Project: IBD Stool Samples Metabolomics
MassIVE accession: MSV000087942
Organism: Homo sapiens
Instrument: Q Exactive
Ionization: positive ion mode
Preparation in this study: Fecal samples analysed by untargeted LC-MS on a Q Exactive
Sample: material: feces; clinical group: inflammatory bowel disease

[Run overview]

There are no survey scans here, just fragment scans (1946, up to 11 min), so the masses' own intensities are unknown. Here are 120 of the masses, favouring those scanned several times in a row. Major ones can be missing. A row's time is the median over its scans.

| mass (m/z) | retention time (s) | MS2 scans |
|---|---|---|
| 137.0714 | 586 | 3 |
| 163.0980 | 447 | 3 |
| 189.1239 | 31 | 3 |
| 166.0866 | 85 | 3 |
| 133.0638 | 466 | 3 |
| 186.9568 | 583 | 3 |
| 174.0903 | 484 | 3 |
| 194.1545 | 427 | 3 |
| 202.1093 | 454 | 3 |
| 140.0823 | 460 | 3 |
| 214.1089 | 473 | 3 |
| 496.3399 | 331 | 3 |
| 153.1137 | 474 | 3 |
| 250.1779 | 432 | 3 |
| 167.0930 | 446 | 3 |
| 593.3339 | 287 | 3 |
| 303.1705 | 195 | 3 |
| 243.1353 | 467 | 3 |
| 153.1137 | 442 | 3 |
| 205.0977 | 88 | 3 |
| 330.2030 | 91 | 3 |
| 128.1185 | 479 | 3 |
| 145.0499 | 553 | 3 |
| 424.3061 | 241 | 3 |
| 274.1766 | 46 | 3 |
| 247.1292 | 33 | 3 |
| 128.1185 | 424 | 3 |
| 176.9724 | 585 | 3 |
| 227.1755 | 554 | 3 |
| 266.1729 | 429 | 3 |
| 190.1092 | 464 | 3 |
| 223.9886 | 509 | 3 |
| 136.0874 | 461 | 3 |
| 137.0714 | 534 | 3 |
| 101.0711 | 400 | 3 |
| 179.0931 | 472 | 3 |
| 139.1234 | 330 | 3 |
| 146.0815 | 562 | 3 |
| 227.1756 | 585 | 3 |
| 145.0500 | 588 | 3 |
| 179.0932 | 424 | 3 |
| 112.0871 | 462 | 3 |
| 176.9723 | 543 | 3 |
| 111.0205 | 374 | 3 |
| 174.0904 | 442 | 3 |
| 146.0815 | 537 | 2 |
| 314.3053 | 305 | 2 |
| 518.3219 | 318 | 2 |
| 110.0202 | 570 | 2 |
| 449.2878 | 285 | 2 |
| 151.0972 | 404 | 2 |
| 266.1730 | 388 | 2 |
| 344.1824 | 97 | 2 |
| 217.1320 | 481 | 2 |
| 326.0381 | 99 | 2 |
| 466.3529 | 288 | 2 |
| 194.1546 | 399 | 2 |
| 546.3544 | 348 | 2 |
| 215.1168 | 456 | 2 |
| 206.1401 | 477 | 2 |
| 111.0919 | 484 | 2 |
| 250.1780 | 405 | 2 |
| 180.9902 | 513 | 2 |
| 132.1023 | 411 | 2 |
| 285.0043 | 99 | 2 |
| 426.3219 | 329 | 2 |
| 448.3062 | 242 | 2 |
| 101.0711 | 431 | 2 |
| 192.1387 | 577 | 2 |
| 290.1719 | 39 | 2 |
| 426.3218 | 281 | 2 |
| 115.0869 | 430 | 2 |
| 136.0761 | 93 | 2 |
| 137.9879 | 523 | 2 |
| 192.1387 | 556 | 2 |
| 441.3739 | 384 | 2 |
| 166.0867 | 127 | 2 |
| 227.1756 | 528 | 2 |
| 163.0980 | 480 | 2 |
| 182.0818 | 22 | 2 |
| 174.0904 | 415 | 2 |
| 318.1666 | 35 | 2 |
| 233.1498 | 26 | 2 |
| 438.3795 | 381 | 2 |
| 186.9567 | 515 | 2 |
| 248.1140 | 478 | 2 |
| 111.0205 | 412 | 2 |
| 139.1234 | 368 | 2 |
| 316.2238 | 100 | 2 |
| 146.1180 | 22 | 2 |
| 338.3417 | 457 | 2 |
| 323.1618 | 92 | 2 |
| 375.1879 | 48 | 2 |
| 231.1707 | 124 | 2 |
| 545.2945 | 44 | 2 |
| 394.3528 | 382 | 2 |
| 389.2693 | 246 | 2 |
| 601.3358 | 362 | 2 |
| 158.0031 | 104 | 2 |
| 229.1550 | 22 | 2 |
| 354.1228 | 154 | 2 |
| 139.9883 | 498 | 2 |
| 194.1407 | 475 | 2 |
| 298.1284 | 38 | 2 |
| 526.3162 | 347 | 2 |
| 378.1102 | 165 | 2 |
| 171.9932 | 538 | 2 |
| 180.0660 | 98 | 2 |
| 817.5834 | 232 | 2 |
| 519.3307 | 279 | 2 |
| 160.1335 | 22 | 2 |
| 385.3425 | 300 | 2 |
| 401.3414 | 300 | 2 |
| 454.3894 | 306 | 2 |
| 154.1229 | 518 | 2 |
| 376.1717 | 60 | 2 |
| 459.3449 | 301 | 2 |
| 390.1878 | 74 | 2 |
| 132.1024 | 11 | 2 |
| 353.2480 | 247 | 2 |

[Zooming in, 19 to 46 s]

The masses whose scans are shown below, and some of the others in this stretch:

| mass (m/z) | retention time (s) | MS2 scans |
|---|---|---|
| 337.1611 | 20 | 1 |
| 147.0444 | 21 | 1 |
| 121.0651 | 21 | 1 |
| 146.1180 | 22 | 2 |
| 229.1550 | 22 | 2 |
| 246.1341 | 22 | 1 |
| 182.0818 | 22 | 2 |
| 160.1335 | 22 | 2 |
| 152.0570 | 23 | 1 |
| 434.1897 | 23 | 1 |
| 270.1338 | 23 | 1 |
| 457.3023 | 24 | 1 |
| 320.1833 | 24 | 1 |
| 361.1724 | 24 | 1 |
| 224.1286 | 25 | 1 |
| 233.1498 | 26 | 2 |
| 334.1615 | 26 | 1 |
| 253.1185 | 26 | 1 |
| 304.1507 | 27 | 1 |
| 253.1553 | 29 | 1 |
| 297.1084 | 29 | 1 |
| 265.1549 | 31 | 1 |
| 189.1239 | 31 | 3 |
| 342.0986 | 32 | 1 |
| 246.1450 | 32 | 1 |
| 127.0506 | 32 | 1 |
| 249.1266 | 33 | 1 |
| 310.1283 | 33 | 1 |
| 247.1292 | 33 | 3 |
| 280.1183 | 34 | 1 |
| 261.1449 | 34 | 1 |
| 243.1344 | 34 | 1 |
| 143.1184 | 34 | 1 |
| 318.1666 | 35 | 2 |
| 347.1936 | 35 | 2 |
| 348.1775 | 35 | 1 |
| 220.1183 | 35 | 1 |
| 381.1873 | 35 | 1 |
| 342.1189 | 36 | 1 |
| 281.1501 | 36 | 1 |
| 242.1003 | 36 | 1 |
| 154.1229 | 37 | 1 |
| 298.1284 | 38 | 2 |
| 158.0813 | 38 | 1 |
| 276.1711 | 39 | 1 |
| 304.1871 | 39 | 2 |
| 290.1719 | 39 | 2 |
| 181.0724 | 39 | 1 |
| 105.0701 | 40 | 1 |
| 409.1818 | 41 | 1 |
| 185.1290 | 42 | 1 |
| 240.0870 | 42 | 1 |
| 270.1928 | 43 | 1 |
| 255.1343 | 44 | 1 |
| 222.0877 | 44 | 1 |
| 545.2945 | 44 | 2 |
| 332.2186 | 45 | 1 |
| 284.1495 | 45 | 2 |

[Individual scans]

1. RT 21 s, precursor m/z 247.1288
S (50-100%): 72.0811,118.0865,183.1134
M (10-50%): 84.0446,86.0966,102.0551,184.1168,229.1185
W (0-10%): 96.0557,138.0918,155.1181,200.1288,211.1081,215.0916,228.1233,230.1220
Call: Mass differences fit H2O to 229.1185, CH2O2 + H2O to 183.1134, C5H7NO3 to 118.0865. Fragment formulas: 183.1134 C9H15N2O2+, 72.0811 C4H10N+. [M+H]+ of C10H18N2O5; a weak lead is H-glu-val-oh, CC(C)C(NC(=O)C(N)CCC(=O)O)C(=O)O or something close to it.

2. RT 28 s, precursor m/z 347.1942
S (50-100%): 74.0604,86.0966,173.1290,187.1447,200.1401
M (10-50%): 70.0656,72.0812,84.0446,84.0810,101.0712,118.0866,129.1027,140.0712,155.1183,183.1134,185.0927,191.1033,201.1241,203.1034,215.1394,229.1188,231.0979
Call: Peaks explained: 187.1447 C9H19N2O2+, 86.0966 C5H12N+. C14H27N4O6+; most likely C14H26N4O6 as [M+H]+. No structure assigned.

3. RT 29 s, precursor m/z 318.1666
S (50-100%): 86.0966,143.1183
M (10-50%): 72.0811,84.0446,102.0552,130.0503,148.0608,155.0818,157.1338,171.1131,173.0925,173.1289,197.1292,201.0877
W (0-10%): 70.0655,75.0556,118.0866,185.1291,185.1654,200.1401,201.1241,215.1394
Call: Peaks explained: 173.1289 C8H17N2O2+, 143.1183 C7H15N2O+, 86.0966 C5H12N+. C13H24N3O6+; most likely C13H23N3O6 as [M+H]+. No structure assigned. Class: Polypeptides.

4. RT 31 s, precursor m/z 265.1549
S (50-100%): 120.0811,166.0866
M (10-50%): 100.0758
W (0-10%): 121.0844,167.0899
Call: Fragments: 166.0866 C9H12NO2+, 120.0811 C8H10N+, 100.0758 C5H10NO+. [M+H]+ of C14H20N2O3; a weak lead is 2-(5-aminopentanoylamino)-3-phenylpropanoic acid, NCCCCC(=O)NC(Cc1ccccc1)C(=O)O or something close to it.
Ranked candidates for C14H20N2O3 [M+H]+:
  2-(5-aminopentanoylamino)-3-phenylpropanoic acid, NCCCCC(=O)NC(Cc1ccccc1)C(=O)O 24%
  2-(4-aminopentanoylamino)-3-phenylpropanoic acid, CC(N)CCC(=O)NC(Cc1ccccc1)C(=O)O 11%
  2-[(4-amino-2-methylbutanoyl)amino]-3-phenylpropanoic acid, CC(CCN)C(=O)NC(Cc1ccccc1)C(=O)O 4%
  other 61%

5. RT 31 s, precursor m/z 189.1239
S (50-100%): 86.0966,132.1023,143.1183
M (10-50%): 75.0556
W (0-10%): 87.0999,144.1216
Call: Peaks explained: 143.1183 C7H15N2O+, 132.1023 C6H14NO2+, 86.0966 C5H12N+, 75.0556 C2H7N2O+. C8H17N2O3+; most likely C8H16N2O3 as [M+H]+. No structure assigned. Class: Carboxylic acids and derivatives.
Ranked candidates for C8H16N2O3 [M+H]+:
  Gly-Ile, CCC(C)C(NC(=O)CN)C(=O)O 15%
  Gly-Leu, CC(C)CC(NC(=O)CN)C(=O)O 12%
  other 73%

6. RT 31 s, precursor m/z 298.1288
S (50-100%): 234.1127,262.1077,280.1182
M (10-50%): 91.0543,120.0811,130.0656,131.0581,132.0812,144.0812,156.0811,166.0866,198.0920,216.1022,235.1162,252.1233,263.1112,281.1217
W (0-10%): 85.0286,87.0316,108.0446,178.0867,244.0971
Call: Fragments: 280.1182 C14H18NO5+, 234.1127 C13H16NO3+. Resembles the [M+H]+ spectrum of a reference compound (O=CC(NC(Cc1ccccc1)C(=O)O)C(O)C(O)C(O)CO, m/z 328.1391); the precursor differs by -CH2O. Formula C14H19NO6, [M+H]+. The formula is firmer than the structure.

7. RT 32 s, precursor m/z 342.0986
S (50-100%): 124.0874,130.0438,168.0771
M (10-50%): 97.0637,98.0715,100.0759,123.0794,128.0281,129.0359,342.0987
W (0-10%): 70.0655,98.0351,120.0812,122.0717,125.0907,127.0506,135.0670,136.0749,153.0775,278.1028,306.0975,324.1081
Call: Low-mass fragments fit 168.0771 C7H10N3O2+, 124.0874 C6H10N3+, 100.0759 C5H10NO+, 98.0715 C4H8N3+, 70.0655 C4H8N+.

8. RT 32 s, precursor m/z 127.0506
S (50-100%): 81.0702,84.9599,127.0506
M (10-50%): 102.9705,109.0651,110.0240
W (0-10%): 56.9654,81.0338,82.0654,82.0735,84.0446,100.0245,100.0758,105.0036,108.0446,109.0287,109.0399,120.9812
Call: Mass differences fit NH3 to 110.0240. Ion formula C5H7N2O2+; adduct and structure open. This scan alone may not settle the call. Some main peaks are unassigned, so the spectrum may be mixed.

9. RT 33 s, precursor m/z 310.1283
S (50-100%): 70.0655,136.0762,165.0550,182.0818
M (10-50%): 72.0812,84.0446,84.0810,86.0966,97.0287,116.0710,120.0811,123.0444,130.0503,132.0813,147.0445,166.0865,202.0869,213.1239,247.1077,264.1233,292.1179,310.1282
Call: Fragments: 292.1179 C15H18NO5+, 182.0818 C9H12NO3+, 165.0550 C9H9O3+, 136.0762 C8H10NO+, 84.0446 C4H6NO+, 70.0655 C4H8N+. Ion formula C15H20NO6+; adduct and structure open. Class: Carboxylic acids and derivatives.

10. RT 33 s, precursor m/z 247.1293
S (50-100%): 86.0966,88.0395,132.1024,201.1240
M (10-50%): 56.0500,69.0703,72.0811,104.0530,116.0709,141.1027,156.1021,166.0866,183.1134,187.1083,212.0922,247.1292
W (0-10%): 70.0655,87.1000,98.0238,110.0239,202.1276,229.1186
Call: Assigned ions: 201.1240 C9H17N2O3+, 132.1024 C6H14NO2+, 86.0966 C5H12N+. aspartylleucine, C10H18N2O5, [M+H]+, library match (level 2). SMILES CC(C)CC(NC(=O)C(N)CC(=O)O)C(=O)O No standard was run, so an isomer is possible.

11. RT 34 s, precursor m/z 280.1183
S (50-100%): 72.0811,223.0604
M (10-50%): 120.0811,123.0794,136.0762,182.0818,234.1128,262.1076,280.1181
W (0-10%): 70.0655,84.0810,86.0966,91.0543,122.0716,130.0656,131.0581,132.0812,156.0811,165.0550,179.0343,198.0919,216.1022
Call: Comes out with scan 6, and the two masses fit one molecule, C14H19NO6, as [M+H]+ there and [M+H-H2O]+ here. So this ion is probably C14H18NO5+.

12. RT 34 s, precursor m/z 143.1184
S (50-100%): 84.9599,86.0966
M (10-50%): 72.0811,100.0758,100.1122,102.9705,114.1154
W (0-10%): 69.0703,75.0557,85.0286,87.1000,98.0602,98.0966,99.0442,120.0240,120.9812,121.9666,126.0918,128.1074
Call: Mass differences fit HNCO to 100.1122. Best ion formula, uncertain: C7H15N2O+. This scan alone may not settle the call.

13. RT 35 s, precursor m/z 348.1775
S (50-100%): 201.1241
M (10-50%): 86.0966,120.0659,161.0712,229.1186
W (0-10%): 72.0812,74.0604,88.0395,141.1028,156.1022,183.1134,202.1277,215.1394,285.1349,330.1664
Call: Assigned product ions: 201.1241 C9H17N2O3+, 86.0966 C5H12N+. C14H26N3O7+; most likely C14H25N3O7 as [M+H]+. No structure assigned.

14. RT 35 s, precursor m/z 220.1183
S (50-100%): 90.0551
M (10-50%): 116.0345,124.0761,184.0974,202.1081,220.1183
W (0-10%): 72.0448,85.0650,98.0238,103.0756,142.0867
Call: Neutral losses: H2O (water) to 202.1081, H4O2 (two waters) to 184.0974. Putatively pantothenic acid (C9H17NO5, [M+H]+): CC(C)(CO)C(O)C(=O)NCCC(=O)O

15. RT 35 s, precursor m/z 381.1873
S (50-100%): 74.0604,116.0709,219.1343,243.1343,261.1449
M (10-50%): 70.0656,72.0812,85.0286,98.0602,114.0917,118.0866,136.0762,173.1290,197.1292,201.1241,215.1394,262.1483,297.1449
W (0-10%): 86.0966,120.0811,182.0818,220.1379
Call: Mass differences fit C6H10O5 to 219.1343, C6H12O6 to 201.1241. Fragments: 261.1449 C11H21N2O5+, 219.1343 C9H19N2O4+, 116.0709 C5H10NO2+. C15H29N2O9+; most likely C15H28N2O9 as [M+H]+. No structure assigned.

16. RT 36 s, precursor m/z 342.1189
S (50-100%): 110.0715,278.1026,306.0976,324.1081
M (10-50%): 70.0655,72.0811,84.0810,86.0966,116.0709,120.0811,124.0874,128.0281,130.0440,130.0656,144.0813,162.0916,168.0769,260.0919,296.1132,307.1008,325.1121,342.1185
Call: Mass differences fit H2O to 324.1081, 2 H2O to 306.0976, CH2O2 to 296.1132, CH2O2 + H2O to 278.1026. Assigned ions: 324.1081 C15H18NO7+, 306.0976 C15H16NO6+, 278.1026 C14H16NO5+, 120.0811 C8H10N+, 116.0709 C5H10NO2+, 70.0655 C4H8N+. C15H20NO8+; most likely C15H19NO8 as [M+H]+. No structure assigned. Class: Carboxylic acids and derivatives.
Ranked candidates for C15H19NO8 [M+H]+:
  O=C(O)C(Cc1ccccc1)NC(=O)C1OC(O)C(O)C(O)C1O (in silico) 13%
  other 87%

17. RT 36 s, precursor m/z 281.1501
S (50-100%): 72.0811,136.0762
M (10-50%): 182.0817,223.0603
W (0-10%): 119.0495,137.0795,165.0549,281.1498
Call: Peaks explained: 182.0817 C9H12NO3+, 165.0549 C9H9O3+, 136.0762 C8H10NO+, 72.0811 C4H10N+. [M+H]+ of C14H20N2O4; a weak lead is Val-Tyr, CC(C)C(N)C(=O)NC(Cc1ccc(O)cc1)C(=O)O or something close to it. Class: Carboxylic acids and derivatives.
Ranked candidates for C14H20N2O4 [M+H]+:
  Val-Tyr, CC(C)C(N)C(=O)NC(Cc1ccc(O)cc1)C(=O)O 22%
  Tyrosyl-Valine, CC(C)C(NC(=O)C(N)Cc1ccc(O)cc1)C(=O)O 5%
  other 73%

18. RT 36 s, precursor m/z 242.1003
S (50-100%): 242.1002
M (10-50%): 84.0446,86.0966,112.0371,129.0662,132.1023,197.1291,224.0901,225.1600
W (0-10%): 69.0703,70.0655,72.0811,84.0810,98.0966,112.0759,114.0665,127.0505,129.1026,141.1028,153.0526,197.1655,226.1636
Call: Comes out with scan 14, and together they fit one molecule, C9H17NO5, as [M+H]+ there and [M+Na]+ here. Mass differences fit H2O to 224.0901. Fragments: 132.1023 C6H14NO2+, 86.0966 C5H12N+, 84.0446 C4H6NO+. [M+Na]+ of C9H17NO5; best candidate, uncertain: pantothenic acid, CC(C)(CO)C(O)C(=O)NCCC(=O)O.
Ranked candidates for C9H17NO5 [M+Na]+:
  pantothenic acid, CC(C)(CO)C(O)C(=O)NCCC(=O)O 58%
  other 42%

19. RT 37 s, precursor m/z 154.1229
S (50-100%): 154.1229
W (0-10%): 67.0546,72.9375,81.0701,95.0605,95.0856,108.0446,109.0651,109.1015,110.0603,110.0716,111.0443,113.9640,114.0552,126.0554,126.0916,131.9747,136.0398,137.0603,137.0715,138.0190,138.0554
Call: Mass differences fit C2H4 to 126.0916, CH3NO to 109.1015, C2H7N to 109.0651. Fragments: 110.0603 C6H8NO+, 109.0651 C7H9O+, 95.0856 C7H11+. Best ion formula, uncertain: C9H16NO+.

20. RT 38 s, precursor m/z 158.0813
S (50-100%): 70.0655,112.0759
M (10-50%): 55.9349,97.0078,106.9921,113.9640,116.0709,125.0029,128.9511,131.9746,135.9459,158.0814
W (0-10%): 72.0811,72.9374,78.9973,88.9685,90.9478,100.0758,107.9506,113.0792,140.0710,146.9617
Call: Mass differences fit C2H2O to 116.0709, CH2O2 to 112.0759. Fragment formulas: 112.0759 C6H10NO+, 70.0655 C4H8N+. Likely N-acetylproline, CC(=O)N1CCCC1C(=O)O (C7H11NO3, [M+H]+).
Ranked candidates for C7H11NO3 [M+H]+:
  N-acetylproline, CC(=O)N1CCCC1C(=O)O 72%
  other 28%

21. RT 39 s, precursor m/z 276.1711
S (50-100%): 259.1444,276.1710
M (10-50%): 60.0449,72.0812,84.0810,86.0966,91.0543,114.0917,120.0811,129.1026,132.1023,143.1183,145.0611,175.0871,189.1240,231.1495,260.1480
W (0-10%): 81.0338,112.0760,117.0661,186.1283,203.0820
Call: Assigned ions: 259.1444 C15H19N2O2+, 175.0871 C10H11N2O+, 132.1023 C6H14NO2+, 120.0811 C8H10N+, 86.0966 C5H12N+, 84.0810 C5H10N+. Ion formula C15H22N3O2+; adduct and structure open. Class: Carboxylic acids and derivatives.
Ranked candidates for C15H21N3O2 [M+H]+:
  3-(4-aminobutyl)-6-benzylpiperazine-2,5-dione, NCCCCC1NC(=O)C(Cc2ccccc2)NC1=O 11%
  other 89%

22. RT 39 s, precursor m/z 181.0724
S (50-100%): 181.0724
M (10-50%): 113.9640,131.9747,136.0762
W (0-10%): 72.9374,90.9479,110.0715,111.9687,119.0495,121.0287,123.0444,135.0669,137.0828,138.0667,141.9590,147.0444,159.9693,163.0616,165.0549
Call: Mass differences fit HNCO to 138.0667, CO2 to 137.0828. Fragments: 138.0667 C6H8N3O+, 137.0828 C6H9N4+, 135.0669 C6H7N4+, 110.0715 C5H8N3+. Ion formula C7H9N4O2+; adduct and structure open.

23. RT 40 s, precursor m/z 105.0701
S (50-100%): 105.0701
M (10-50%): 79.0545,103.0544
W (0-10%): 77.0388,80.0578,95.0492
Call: Assigned product ions: 79.0545 C6H7+, 77.0388 C6H5+. Ion formula C8H9+; adduct and structure open. Possibly formed in the source.

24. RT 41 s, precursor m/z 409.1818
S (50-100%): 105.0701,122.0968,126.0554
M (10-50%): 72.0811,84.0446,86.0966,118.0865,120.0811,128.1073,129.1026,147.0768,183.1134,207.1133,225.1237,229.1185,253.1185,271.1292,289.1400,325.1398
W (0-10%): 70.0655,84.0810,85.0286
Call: Mass differences fit C6H12O6 to 229.1185. Fragments: 126.0554 C6H8NO2+, 122.0968 C8H12N+, 105.0701 C8H9+. C16H29N2O10+; most likely C16H28N2O10 as [M+H]+. No structure assigned.

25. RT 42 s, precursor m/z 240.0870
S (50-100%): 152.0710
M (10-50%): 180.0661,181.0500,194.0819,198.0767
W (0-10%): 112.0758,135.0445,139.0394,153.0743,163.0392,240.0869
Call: Assigned ions: 198.0767 C9H12NO4+, 194.0819 C10H12NO3+, 181.0500 C9H9O4+, 152.0710 C8H10NO2+. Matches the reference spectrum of N-Acetyl-3-hydroxy-L-tyrosine. Formula C11H13NO5, ion [M+H]+, structure CC(=O)NC(Cc1ccc(O)c(O)c1)C(=O)O.

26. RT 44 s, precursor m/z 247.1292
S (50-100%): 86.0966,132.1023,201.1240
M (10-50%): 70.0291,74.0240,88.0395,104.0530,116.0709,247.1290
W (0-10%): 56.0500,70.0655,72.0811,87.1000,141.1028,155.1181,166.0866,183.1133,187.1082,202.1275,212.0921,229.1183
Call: Assigned product ions: 201.1240 C9H17N2O3+, 132.1023 C6H14NO2+, 86.0966 C5H12N+. C10H19N2O5+; most likely C10H18N2O5 as [M+H]+. No structure assigned.
Ranked candidates for C10H18N2O5 [M+H]+:
  beta-Aspartylleucine, CC(C)CC(NC(=O)CC(N)C(=O)O)C(=O)O 43%
  Asp-Ile, CCC(C)C(NC(=O)C(N)CC(=O)O)C(=O)O 3%
  other 54%

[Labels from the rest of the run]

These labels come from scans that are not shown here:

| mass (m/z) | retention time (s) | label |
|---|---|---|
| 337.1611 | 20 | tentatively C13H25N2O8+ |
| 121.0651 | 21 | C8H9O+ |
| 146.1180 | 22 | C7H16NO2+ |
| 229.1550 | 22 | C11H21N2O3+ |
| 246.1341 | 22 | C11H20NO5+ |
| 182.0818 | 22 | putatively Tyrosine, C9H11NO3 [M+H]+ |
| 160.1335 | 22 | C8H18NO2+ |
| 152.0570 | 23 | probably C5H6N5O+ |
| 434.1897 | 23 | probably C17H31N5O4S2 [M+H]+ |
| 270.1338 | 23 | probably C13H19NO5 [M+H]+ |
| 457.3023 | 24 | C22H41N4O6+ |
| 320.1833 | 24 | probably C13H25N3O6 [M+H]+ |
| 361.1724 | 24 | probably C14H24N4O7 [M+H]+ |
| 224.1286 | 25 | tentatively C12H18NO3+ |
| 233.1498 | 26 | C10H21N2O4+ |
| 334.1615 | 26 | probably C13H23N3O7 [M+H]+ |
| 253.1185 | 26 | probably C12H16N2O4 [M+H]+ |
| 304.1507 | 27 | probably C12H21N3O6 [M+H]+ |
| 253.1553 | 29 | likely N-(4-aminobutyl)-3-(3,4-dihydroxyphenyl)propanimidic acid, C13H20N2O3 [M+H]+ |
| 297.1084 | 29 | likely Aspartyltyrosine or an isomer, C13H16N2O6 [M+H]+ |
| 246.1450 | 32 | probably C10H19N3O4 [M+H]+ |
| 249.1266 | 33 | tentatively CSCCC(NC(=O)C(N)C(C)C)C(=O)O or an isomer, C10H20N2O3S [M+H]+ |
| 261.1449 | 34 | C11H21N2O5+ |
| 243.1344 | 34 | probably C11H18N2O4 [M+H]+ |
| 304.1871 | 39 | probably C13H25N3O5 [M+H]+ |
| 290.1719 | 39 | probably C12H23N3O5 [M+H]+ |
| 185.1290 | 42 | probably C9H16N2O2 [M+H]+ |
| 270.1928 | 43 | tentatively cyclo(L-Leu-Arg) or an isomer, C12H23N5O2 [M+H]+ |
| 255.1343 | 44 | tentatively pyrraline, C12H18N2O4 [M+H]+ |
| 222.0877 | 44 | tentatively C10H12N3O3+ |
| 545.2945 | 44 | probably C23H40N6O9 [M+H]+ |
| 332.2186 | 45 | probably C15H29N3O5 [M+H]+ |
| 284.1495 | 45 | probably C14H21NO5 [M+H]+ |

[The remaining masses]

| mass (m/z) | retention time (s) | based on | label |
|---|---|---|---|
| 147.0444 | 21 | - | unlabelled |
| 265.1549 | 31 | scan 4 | tentatively 2-(5-aminopentanoylamino)-3-phenylpropanoic acid or an isomer, C14H20N2O3 [M+H]+ |
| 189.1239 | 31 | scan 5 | probably C8H16N2O3 [M+H]+ |
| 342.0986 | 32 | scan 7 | unlabelled |
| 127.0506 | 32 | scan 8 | probably C5H7N2O2+ (the spectrum may be mixed) |
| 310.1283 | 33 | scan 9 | C15H20NO6+ |
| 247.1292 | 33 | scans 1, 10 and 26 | putatively aspartylleucine or an isomer, C10H18N2O5 [M+H]+ |
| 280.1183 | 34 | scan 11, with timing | probably [M+H-H2O]+ of the molecule that gives 298.1284 (C14H19NO6) |
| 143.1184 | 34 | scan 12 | tentatively C7H15N2O+ |
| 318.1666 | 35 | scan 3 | probably C13H23N3O6 [M+H]+ |
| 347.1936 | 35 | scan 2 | probably C14H26N4O6 [M+H]+ |
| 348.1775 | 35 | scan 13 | probably C14H25N3O7 [M+H]+ |
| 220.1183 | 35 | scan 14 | putatively pantothenic acid, C9H17NO5 [M+H]+ |
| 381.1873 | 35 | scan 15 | probably C15H28N2O9 [M+H]+ |
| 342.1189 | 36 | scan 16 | probably C15H19NO8 [M+H]+ |
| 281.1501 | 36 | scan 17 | tentatively Val-Tyr or an isomer, C14H20N2O4 [M+H]+ |
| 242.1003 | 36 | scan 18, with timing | probably [M+Na]+ of the molecule that gives 220.1183 (putatively pantothenic acid) |
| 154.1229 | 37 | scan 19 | tentatively C9H16NO+ |
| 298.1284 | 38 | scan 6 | probably C14H19NO6 [M+H]+ |
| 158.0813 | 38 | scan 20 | likely N-acetylproline, C7H11NO3 [M+H]+ |
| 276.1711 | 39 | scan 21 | C15H22N3O2+ |
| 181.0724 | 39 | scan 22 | probably C7H9N4O2+ |
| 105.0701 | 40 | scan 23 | probably C8H9+ |
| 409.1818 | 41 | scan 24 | probably C16H28N2O10 [M+H]+ |
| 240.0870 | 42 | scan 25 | putatively N-Acetyl-3-hydroxy-L-tyrosine, C11H13NO5 [M+H]+ |

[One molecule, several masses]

- At 35 s, 2 masses probably come from one molecule, putatively pantothenic acid (C9H17NO5): 220.1183 [M+H]+ and 242.1003 [M+Na]+.
- At 38 s, 2 masses probably come from one molecule, C14H19NO6: 298.1284 [M+H]+ and 280.1183 [M+H-H2O]+.